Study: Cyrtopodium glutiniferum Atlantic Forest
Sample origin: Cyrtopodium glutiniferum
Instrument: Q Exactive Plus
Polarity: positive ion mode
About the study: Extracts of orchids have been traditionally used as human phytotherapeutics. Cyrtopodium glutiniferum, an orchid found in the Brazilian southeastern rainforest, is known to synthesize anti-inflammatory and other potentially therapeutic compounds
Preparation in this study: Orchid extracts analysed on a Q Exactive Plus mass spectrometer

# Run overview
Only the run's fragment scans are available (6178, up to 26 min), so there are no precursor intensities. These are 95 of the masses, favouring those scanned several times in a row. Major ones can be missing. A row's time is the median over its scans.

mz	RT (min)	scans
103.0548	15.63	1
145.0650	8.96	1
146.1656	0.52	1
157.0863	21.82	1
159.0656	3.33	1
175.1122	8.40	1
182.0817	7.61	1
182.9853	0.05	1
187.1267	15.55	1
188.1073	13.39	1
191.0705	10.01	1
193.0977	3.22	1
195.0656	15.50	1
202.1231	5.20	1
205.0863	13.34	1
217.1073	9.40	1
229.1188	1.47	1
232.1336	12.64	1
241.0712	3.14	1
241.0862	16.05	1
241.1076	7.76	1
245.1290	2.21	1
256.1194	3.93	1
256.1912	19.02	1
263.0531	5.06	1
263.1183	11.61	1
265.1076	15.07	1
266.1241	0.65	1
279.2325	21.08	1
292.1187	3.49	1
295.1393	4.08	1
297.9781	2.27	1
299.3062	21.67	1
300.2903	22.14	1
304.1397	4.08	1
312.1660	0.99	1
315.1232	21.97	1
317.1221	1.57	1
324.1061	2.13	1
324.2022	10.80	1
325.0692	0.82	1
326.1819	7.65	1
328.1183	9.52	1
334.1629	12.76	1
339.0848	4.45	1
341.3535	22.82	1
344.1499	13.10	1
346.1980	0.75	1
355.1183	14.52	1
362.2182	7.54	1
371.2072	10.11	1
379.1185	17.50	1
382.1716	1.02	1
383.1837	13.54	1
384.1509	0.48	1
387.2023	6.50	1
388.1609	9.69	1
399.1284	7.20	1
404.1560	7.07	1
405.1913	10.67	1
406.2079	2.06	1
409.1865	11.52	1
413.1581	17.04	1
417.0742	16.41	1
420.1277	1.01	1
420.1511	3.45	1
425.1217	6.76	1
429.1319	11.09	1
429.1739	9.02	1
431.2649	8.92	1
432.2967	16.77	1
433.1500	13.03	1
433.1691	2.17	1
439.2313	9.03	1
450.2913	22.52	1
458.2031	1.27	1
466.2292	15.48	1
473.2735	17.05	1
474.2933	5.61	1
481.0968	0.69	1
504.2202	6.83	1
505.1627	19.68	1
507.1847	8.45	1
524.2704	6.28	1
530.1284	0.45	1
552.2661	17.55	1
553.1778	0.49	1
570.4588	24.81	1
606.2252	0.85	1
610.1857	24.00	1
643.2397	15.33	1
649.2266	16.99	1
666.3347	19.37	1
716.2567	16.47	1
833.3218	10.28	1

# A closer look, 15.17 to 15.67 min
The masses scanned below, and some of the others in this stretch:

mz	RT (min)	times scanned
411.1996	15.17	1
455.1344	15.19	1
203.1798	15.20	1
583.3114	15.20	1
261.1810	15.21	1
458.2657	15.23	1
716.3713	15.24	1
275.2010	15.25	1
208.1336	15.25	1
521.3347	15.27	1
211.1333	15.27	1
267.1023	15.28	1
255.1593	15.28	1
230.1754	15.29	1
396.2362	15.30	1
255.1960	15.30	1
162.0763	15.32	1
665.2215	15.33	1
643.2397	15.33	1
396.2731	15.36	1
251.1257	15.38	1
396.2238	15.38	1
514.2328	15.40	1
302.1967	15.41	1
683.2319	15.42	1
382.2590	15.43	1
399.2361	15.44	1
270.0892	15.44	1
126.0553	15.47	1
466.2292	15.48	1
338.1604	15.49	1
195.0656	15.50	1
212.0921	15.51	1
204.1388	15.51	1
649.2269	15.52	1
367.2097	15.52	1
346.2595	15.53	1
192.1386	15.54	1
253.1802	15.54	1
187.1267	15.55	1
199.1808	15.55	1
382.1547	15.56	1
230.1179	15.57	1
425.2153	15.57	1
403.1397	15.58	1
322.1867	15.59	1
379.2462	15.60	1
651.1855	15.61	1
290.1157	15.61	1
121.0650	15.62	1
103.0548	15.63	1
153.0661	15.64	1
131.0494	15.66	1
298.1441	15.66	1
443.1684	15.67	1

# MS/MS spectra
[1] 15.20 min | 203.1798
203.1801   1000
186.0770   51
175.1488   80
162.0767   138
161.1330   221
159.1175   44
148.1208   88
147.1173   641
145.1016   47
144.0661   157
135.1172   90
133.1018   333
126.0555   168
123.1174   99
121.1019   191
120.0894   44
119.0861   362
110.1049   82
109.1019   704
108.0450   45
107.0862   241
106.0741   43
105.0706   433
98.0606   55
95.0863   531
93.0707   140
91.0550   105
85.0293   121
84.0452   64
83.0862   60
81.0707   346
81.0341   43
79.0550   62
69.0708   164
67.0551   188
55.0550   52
Composition C15H23+; not identified further. Estimated probability 1.00.
Annotated peaks: 55.0550 C4H7+; 67.0551 C5H7+; 69.0708 C5H9+; 79.0550 C6H7+; 81.0707 C6H9+; 83.0862 C6H11+; 91.0550 C7H7+; 93.0707 C7H9+; 95.0863 C7H11+; 105.0706 C8H9+ loss of C7H14; 107.0862 C8H11+ loss of C7H12; 109.1019 C8H13+ loss of C7H10; 119.0861 C9H11+ loss of C6H12; 121.1019 C9H13+ loss of C6H10; 123.1174 C9H15+ loss of C6H8; 133.1018 C10H13+ loss of C5H10; 135.1172 C10H15+ loss of C5H8; 145.1016 C11H13+ loss of C4H10; 147.1173 C11H15+ loss of C4H8; 159.1175 C12H15+ loss of C3H8; 161.1330 C12H17+ loss of C3H6; 175.1488 C13H19+ loss of C2H4; 203.1801 precursor

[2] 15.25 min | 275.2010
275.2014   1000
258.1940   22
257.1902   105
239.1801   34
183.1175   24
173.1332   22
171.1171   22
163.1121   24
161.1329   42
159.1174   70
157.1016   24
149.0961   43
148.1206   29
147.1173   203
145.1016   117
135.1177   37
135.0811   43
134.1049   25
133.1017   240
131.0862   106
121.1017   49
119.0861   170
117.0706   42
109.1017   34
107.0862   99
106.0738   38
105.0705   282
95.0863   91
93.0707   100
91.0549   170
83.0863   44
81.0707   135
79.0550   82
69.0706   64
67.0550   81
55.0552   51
Composition C18H27O2+; not identified further. Estimated probability 1.00. Likely class: Fatty Acyls.
Annotated peaks: 55.0552 C4H7+; 67.0550 C5H7+; 69.0706 C5H9+; 79.0550 C6H7+; 81.0707 C6H9+; 83.0863 C6H11+; 91.0549 C7H7+; 93.0707 C7H9+; 95.0863 C7H11+; 105.0705 C8H9+; 107.0862 C8H11+; 109.1017 C8H13+; 117.0706 C9H9+; 119.0861 C9H11+; 121.1017 C9H13+; 131.0862 C10H11+; 133.1017 C10H13+; 135.0811 C9H11O+; 135.1177 C10H15+; 145.1016 C11H13+; 147.1173 C11H15+; 149.0961 C10H13O+; 157.1016 C12H13+; 159.1174 C12H15+; 161.1329 C12H17+; 163.1121 C11H15O+; 171.1171 C13H15+; 173.1332 C13H17+; 239.1801 C18H23+ loss of 2 H2O; 275.2014 precursor

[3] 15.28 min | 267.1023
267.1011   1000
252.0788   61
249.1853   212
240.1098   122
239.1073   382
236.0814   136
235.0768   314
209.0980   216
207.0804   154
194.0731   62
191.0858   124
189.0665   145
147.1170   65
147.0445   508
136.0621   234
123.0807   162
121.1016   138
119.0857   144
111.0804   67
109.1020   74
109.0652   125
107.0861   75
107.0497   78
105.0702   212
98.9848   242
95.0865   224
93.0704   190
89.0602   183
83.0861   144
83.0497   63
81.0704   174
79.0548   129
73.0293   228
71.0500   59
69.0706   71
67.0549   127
Precursor loses CO to 239.1073, CH4O to 235.0768. Formula candidates: C17H15O3+, score 0.76. Under C17H15O3+: fragments: 239.1073 C16H15O2+, 235.0768 C16H11O2+, 209.0980 C15H13O+, 191.0858 C15H11+, 147.0445 C9H7O2+, 119.0857 C9H11+, 109.0652 C7H9O+, 107.0497 C7H7O+, 105.0702 C8H9+, 93.0704 C7H9+, 83.0497 C5H7O+, 81.0704 C6H9+, 79.0548 C6H7+, 73.0293 C3H5O2+, 71.0500 C4H7O+, 69.0706 C5H9+, 67.0549 C5H7+. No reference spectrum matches.

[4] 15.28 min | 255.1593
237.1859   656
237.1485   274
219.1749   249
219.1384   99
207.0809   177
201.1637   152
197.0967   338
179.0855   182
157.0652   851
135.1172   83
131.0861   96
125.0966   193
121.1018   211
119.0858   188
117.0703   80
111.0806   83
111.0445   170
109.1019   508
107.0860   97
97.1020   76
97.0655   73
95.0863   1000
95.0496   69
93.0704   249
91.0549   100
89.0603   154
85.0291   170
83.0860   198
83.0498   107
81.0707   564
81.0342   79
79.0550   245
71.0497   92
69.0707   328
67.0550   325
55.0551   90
Composition C14H23O4+; not identified further. Estimated probability 0.93.
Annotated peaks: 55.0551 C4H7+; 67.0550 C5H7+; 69.0707 C5H9+; 71.0497 C4H7O+; 79.0550 C6H7+; 81.0342 C5H5O+; 81.0707 C6H9+; 83.0498 C5H7O+; 83.0860 C6H11+; 85.0291 C4H5O2+; 91.0549 C7H7+; 93.0704 C7H9+; 95.0496 C6H7O+; 95.0863 C7H11+; 97.0655 C6H9O+; 97.1020 C7H13+; 107.0860 C8H11+; 109.1019 C8H13+; 111.0445 C6H7O2+; 111.0806 C7H11O+; 117.0703 C9H9+; 119.0858 C9H11+; 121.1018 C9H13+; 125.0966 C8H13O+; 131.0861 C10H11+; 135.1172 C10H15+; 157.0652 C11H9O+; 219.1384 C14H19O2+ loss of 2 H2O

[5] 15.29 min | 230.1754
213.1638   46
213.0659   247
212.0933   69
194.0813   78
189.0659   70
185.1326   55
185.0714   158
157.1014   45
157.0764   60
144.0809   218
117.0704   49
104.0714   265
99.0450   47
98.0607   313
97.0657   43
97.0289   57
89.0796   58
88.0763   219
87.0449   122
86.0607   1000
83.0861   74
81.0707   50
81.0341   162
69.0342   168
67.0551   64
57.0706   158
Ion C12H24NO3+, likely [M+H]+ of C12H23NO3; structure open. Estimated probability 0.97.
Annotated peaks: 57.0706 C4H9+; 67.0551 C5H7+; 69.0342 C4H5O+; 81.0341 C5H5O+; 81.0707 C6H9+; 83.0861 C6H11+; 86.0607 C4H8NO+; 87.0449 C4H7O2+; 88.0763 C4H10NO+; 97.0289 C5H5O2+; 97.0657 C6H9O+; 98.0607 C5H8NO+; 99.0450 C5H7O2+; 104.0714 C4H10NO2+; 117.0704 C9H9+
Possible structures for C12H23NO3 [M+H]+ (probability): GABA-C8:0, CCCCCCCC(=O)NCCCC(=O)O (0.12); none of these (0.88)

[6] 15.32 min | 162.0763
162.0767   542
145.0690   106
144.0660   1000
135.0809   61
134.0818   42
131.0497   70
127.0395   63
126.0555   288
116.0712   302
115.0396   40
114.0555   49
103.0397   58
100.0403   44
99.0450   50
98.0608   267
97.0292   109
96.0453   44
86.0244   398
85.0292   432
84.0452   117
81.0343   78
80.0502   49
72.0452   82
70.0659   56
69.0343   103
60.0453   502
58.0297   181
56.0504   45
Composition C6H12NO4+; not identified further. Estimated probability 1.00.
Annotated peaks: 56.0504 C3H6N+; 58.0297 C2H4NO+; 60.0453 C2H6NO+; 69.0343 C4H5O+ loss of C2H7NO3; 70.0659 C4H8N+ loss of C2H4O4; 72.0452 C3H6NO+ loss of C3H6O3; 80.0502 C5H6N+; 81.0343 C5H5O+; 84.0452 C4H6NO+ loss of C2H6O3; 85.0292 C4H5O2+ loss of C2H7NO2; 86.0244 C3H4NO2+ loss of C3H8O2; 96.0453 C5H6NO+; 97.0292 C5H5O2+; 98.0608 C5H8NO+ loss of CH2O2 + H2O; 99.0450 C5H7O2+ loss of CH5NO2; 100.0403 C4H6NO2+ loss of C2H6O2; 103.0397 C4H7O3+ loss of C2H5NO; 114.0555 C5H8NO2+ loss of CH4O2; 115.0396 C5H7O3+ loss of CH5NO; 116.0712 C5H10NO2+ loss of CH2O2; 126.0555 C6H8NO2+ loss of 2 H2O; 127.0395 C6H7O3+ loss of H2O + NH3; 134.0818 C5H12NO3+ loss of CO; 144.0660 C6H10NO3+ loss of H2O; 162.0767 precursor
Possible structures (probability): 2-amino-3,4,5,6-tetrahydroxyhexanal, NC(C=O)C(O)C(O)C(O)CO as [M+H-H2O]+ (0.11); Glucosamine, NC1C(O)OC(CO)C(O)C1O as [M+H-H2O]+ (0.05); 3-amino-2,3-dideoxy-scyllo-inosose, NC1CC(=O)C(O)C(O)C1O as [M+H]+ (0.03); none of these (0.81)

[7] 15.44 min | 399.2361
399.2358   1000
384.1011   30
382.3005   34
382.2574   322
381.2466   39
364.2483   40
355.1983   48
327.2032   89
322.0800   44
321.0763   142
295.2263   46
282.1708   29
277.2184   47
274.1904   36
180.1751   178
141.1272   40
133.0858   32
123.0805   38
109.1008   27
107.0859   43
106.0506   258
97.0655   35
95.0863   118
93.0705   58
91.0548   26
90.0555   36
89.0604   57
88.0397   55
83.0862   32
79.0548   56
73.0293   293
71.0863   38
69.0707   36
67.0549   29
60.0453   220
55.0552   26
Best ion formula, uncertain: C19H36NaO7+. This ion alone may not settle the call.

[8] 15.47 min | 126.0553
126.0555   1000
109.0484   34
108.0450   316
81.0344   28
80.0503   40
Composition C6H8NO2+; not identified further. Possibly formed in the source. Estimated probability 1.00.
Annotated peaks: 80.0503 C5H6N+ loss of CH2O2; 81.0344 C5H5O+ loss of CH3NO; 108.0450 C6H6NO+ loss of H2O; 126.0555 precursor

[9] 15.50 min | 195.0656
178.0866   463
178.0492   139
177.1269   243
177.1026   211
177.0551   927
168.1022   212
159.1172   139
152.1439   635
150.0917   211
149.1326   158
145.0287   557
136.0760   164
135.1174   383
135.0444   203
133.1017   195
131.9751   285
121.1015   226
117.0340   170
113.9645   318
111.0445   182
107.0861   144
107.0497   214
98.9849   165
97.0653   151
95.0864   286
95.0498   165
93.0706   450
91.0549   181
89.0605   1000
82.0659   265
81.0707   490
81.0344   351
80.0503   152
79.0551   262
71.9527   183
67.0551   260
Composition C10H11O4+; not identified further.

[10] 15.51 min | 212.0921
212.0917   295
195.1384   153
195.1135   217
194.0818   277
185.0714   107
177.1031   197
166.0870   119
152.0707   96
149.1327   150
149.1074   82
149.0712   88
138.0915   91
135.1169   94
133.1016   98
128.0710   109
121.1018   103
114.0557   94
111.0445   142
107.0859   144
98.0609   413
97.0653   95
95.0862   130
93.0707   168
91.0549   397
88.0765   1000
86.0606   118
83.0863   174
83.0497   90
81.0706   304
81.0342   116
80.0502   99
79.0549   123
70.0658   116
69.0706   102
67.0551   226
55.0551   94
Composition C10H14NO4+; not identified further. Estimated probability 0.99.
Annotated peaks: 55.0551 C4H7+; 67.0551 C5H7+; 69.0706 C5H9+; 70.0658 C4H8N+; 79.0549 C6H7+; 80.0502 C5H6N+; 81.0342 C5H5O+; 81.0706 C6H9+; 83.0497 C5H7O+; 83.0863 C6H11+; 86.0606 C4H8NO+; 88.0765 C4H10NO+; 91.0549 C7H7+; 93.0707 C7H9+; 95.0862 C7H11+; 97.0653 C6H9O+; 98.0609 C5H8NO+; 107.0859 C8H11+; 111.0445 C6H7O2+; 114.0557 C5H8NO2+ loss of C5H6O2; 121.1018 C9H13+ loss of CHNO4; 128.0710 C6H10NO2+ loss of C4H4O2; 138.0915 C8H12NO+ loss of C2H2O3; 152.0707 C8H10NO2+ loss of C2H4O2; 166.0870 C9H12NO2+ loss of CH2O2; 194.0818 C10H12NO3+ loss of H2O; 212.0917 precursor

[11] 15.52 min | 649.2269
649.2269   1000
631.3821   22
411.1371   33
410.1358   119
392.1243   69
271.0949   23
Formula candidates: C28H42O15P+, score 0.16. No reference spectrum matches.

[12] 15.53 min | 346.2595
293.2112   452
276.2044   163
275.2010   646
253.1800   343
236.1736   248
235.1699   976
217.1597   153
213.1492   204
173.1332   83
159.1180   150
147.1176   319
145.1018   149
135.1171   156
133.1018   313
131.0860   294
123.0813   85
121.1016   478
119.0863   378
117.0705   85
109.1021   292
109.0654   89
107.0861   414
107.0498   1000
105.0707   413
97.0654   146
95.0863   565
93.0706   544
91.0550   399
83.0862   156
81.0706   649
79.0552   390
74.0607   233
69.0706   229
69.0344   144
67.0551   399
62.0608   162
Composition C18H36NO5+; not identified further. Estimated probability 1.00.
Annotated peaks: 67.0551 C5H7+; 69.0344 C4H5O+; 69.0706 C5H9+; 79.0552 C6H7+; 81.0706 C6H9+; 83.0862 C6H11+; 91.0550 C7H7+; 93.0706 C7H9+; 95.0863 C7H11+; 97.0654 C6H9O+; 105.0707 C8H9+; 107.0498 C7H7O+; 107.0861 C8H11+; 109.0654 C7H9O+; 109.1021 C8H13+; 117.0705 C9H9+; 119.0863 C9H11+; 121.1016 C9H13+; 123.0813 C8H11O+; 131.0860 C10H11+; 133.1018 C10H13+; 135.1171 C10H15+; 145.1018 C11H13+; 147.1176 C11H15+; 159.1180 C12H15+; 173.1332 C13H17+; 213.1492 C12H21O3+; 217.1597 C15H21O+; 235.1699 C15H23O2+

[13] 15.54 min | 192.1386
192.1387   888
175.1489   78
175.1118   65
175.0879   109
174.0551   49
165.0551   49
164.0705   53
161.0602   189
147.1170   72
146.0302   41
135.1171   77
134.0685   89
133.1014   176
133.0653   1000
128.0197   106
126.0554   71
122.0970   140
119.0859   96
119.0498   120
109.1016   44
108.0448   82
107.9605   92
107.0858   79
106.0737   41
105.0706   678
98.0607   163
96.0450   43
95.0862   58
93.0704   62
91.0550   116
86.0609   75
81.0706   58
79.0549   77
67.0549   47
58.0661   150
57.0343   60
Composition C12H18NO+; not identified further. Estimated probability 0.99.
Annotated peaks: 57.0343 C3H5O+; 58.0661 C3H8N+; 67.0549 C5H7+; 79.0549 C6H7+; 81.0706 C6H9+; 86.0609 C4H8NO+; 91.0550 C7H7+; 93.0704 C7H9+ loss of C5H9NO; 95.0862 C7H11+ loss of C5H7NO; 96.0450 C5H6NO+ loss of C7H12; 98.0607 C5H8NO+ loss of C7H10; 105.0706 C8H9+ loss of C4H9NO; 107.0858 C8H11+ loss of C4H7NO; 108.0448 C6H6NO+ loss of C6H12; 109.1016 C8H13+ loss of C4H5NO; 119.0498 C8H7O+ loss of C4H11N; 119.0859 C9H11+ loss of C3H7NO; 122.0970 C8H12N+ loss of C4H6O; 133.0653 C9H9O+ loss of C3H9N; 133.1014 C10H13+ loss of C2H5NO; 135.1171 C10H15+ loss of C2H3NO; 147.1170 C11H15+ loss of CH3NO; 175.1118 C12H15O+ loss of NH3; 192.1387 precursor

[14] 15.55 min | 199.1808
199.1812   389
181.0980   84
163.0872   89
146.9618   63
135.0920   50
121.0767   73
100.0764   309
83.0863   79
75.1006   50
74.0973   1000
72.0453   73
Ion C11H23N2O+, likely [M+H]+ of C11H22N2O; structure open. Estimated probability 0.98. Likely class: Organic carbonic acids and derivatives.
Annotated peaks: 72.0453 C3H6NO+; 74.0973 C4H12N+; 83.0863 C6H11+; 100.0764 C5H10NO+ loss of C6H13N; 199.1812 precursor
Possible structures for C11H22N2O [M+H]+ (probability): 3-cyclohexyl-1,1-diethylurea, CCN(CC)C(=O)NC1CCCCC1 (0.17); 3-(cyclopentylmethyl)-1,1-diethylurea, CCN(CC)C(=O)NCC1CCCC1 (0.05); none of these (0.78)

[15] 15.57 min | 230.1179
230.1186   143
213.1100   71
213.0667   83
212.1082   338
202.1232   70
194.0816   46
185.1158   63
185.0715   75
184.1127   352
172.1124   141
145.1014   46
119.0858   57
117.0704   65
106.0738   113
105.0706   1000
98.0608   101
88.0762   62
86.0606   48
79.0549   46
Ion C14H16NO2+, likely [M+H]+ of C14H15NO2; structure open. Estimated probability 0.88.
Annotated peaks: 79.0549 C6H7+; 86.0606 C4H8NO+; 88.0762 C4H10NO+; 98.0608 C5H8NO+; 105.0706 C8H9+; 117.0704 C9H9+; 119.0858 C9H11+; 145.1014 C11H13+ loss of C3H3NO2; 172.1124 C12H14N+ loss of C2H2O2; 184.1127 C13H14N+ loss of CH2O2; 202.1232 C13H16NO+ loss of CO; 212.1082 C14H14NO+ loss of H2O; 230.1186 precursor
Possible structures for C14H15NO2 [M+H]+ (probability): Ganodine, O=Cc1ccc(CO)n1CCc1ccccc1 (0.16); O=C(CO)c1cccn1CCc1ccccc1 (in silico) (0.04); none of these (0.80)

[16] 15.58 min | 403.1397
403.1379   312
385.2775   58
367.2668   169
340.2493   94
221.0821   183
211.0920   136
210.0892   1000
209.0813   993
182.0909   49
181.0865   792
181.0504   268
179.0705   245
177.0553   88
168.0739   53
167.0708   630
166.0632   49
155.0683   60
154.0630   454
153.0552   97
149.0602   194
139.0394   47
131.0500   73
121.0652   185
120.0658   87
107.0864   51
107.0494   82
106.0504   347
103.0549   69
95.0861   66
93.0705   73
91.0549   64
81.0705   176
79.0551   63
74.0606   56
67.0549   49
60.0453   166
Ion C21H23O8+, likely [M+H]+ of C21H22O8; structure open. Estimated probability 0.94. Likely class: Organooxygen compounds.
Annotated peaks: 67.0549 C5H7+; 79.0551 C6H7+; 81.0705 C6H9+; 91.0549 C7H7+; 93.0705 C7H9+; 95.0861 C7H11+; 103.0549 C8H7+; 107.0494 C7H7O+; 107.0864 C8H11+; 121.0652 C8H9O+; 131.0500 C9H7O+; 139.0394 C7H7O3+; 149.0602 C9H9O2+; 153.0552 C8H9O3+; 154.0630 C8H10O3+•; 167.0708 C9H11O3+; 177.0553 C10H9O3+; 179.0705 C10H11O3+; 181.0504 C9H9O4+; 181.0865 C10H13O3+; 209.0813 C11H13O4+; 210.0892 C11H14O4+•; 221.0821 C12H13O4+; 403.1379 precursor

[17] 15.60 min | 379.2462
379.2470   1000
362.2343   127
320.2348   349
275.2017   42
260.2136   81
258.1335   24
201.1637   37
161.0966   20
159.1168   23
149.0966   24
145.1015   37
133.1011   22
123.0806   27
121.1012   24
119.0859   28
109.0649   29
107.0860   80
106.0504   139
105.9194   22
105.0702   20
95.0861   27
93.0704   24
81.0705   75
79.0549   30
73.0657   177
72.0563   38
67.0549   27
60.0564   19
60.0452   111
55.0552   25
Best ion formula, uncertain: C20H36NaO5+. Estimated probability 0.69.
Annotated peaks: 55.0552 C4H7+; 67.0549 C5H7+; 73.0657 C4H9O+; 79.0549 C6H7+; 81.0705 C6H9+; 93.0704 C7H9+; 95.0861 C7H11+; 105.0702 C8H9+; 107.0860 C8H11+; 109.0649 C7H9O+; 119.0859 C9H11+; 121.1012 C9H13+; 123.0806 C8H11O+; 133.1011 C10H13+; 145.1015 C11H13+; 149.0966 C10H13O+; 159.1168 C12H15+; 161.0966 C11H13O+; 275.2017 C18H27O2+; 379.2470 precursor
Possible structures for C20H36O5 [M+Na]+ (probability): PGF1alpha (LMFA03010137), CCCCCC(O)C=CC1C(O)CC(O)C1CCCCCCC(=O)O (0.21); none of these (0.79)

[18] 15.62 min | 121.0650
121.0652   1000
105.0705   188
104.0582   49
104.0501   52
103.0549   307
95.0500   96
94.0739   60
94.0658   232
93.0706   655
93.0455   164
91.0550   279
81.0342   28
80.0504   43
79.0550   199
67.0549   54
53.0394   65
Composition C8H9O+; not identified further. Estimated probability 1.00.
Annotated peaks: 53.0394 C4H5+ loss of C4H4O; 67.0549 C5H7+ loss of C3H2O; 79.0550 C6H7+ loss of C2H2O; 81.0342 C5H5O+ loss of C3H4; 91.0550 C7H7+ loss of CH2O; 93.0706 C7H9+ loss of CO; 95.0500 C6H7O+ loss of C2H2; 103.0549 C8H7+ loss of H2O; 121.0652 precursor

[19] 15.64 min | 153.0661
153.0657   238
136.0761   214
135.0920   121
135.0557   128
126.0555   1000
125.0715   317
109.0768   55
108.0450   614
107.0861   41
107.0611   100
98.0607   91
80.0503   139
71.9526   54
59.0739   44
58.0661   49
Ion C7H9N2O2+, likely [M+H]+ of C7H8N2O2; structure open. Estimated probability 0.83.
Annotated peaks: 80.0503 C5H6N+ loss of C2H3NO2; 98.0607 C5H8NO+ loss of C2HNO; 107.0611 C6H7N2+ loss of CH2O2; 108.0450 C6H6NO+ loss of CH3NO; 109.0768 C6H9N2+ loss of CO2; 125.0715 C6H9N2O+ loss of CO; 126.0555 C6H8NO2+ loss of HCN; 135.0557 C7H7N2O+ loss of H2O; 153.0657 precursor

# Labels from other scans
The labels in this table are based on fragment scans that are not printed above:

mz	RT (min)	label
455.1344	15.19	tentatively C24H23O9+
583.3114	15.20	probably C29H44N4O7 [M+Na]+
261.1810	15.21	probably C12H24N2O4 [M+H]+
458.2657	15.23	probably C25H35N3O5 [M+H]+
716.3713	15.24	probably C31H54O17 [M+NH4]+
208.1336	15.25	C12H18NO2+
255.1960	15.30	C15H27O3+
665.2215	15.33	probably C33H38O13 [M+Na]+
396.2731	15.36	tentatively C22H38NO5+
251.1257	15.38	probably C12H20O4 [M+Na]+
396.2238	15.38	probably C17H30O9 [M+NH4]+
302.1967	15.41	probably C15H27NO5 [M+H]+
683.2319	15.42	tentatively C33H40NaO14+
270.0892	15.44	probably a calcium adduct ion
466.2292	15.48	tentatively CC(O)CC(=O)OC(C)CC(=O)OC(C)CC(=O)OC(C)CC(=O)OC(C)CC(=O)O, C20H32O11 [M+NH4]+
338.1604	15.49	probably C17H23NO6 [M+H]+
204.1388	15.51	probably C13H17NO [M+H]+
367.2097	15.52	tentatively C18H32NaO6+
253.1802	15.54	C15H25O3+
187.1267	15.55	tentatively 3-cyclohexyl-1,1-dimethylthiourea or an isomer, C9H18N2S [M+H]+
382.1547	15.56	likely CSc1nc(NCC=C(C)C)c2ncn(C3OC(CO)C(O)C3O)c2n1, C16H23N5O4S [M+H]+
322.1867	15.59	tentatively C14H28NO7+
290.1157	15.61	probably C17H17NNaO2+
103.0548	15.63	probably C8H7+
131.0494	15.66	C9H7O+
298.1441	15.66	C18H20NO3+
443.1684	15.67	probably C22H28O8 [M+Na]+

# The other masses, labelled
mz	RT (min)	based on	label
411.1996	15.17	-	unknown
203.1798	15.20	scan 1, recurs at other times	C15H23+ (perhaps background, or a peak's tail)
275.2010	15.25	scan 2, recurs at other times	C18H27O2+ (perhaps background, or a peak's tail)
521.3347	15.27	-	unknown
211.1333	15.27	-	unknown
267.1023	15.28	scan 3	unknown
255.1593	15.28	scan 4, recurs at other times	C14H23O4+ (perhaps background, or a peak's tail)
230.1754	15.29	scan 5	probably C12H23NO3 [M+H]+
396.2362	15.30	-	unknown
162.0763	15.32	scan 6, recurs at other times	C6H12NO4+ (perhaps background, or a peak's tail)
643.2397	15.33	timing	probably [M+H]+ of the molecule that gives 665.2215 (C33H38O13)
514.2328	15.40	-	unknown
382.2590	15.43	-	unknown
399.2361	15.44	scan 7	tentatively C19H36NaO7+
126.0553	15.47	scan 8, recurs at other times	C6H8NO2+ (perhaps background, or a peak's tail)
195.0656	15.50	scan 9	probably C10H11O4+
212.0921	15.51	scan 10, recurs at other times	C10H14NO4+ (perhaps background, or a peak's tail)
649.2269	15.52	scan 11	unknown
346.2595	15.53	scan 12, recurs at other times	C18H36NO5+ (perhaps background, or a peak's tail)
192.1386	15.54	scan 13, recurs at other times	C12H18NO+ (perhaps background, or a peak's tail)
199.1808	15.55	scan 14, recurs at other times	probably C11H22N2O [M+H]+ (perhaps background, or a peak's tail)
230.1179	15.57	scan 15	probably C14H15NO2 [M+H]+
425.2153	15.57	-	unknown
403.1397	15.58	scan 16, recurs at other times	probably C21H22O8 [M+H]+ (perhaps background, or a peak's tail)
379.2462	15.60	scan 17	tentatively C20H36NaO5+
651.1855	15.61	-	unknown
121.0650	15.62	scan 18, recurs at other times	C8H9O+ (perhaps background, or a peak's tail)
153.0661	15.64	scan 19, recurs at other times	probably C7H8N2O2 [M+H]+ (perhaps background, or a peak's tail)

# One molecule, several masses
- At 15.33 min, 2 masses probably come from one molecule, C33H38O13: 665.2215 [M+Na]+ and 643.2397 [M+H]+.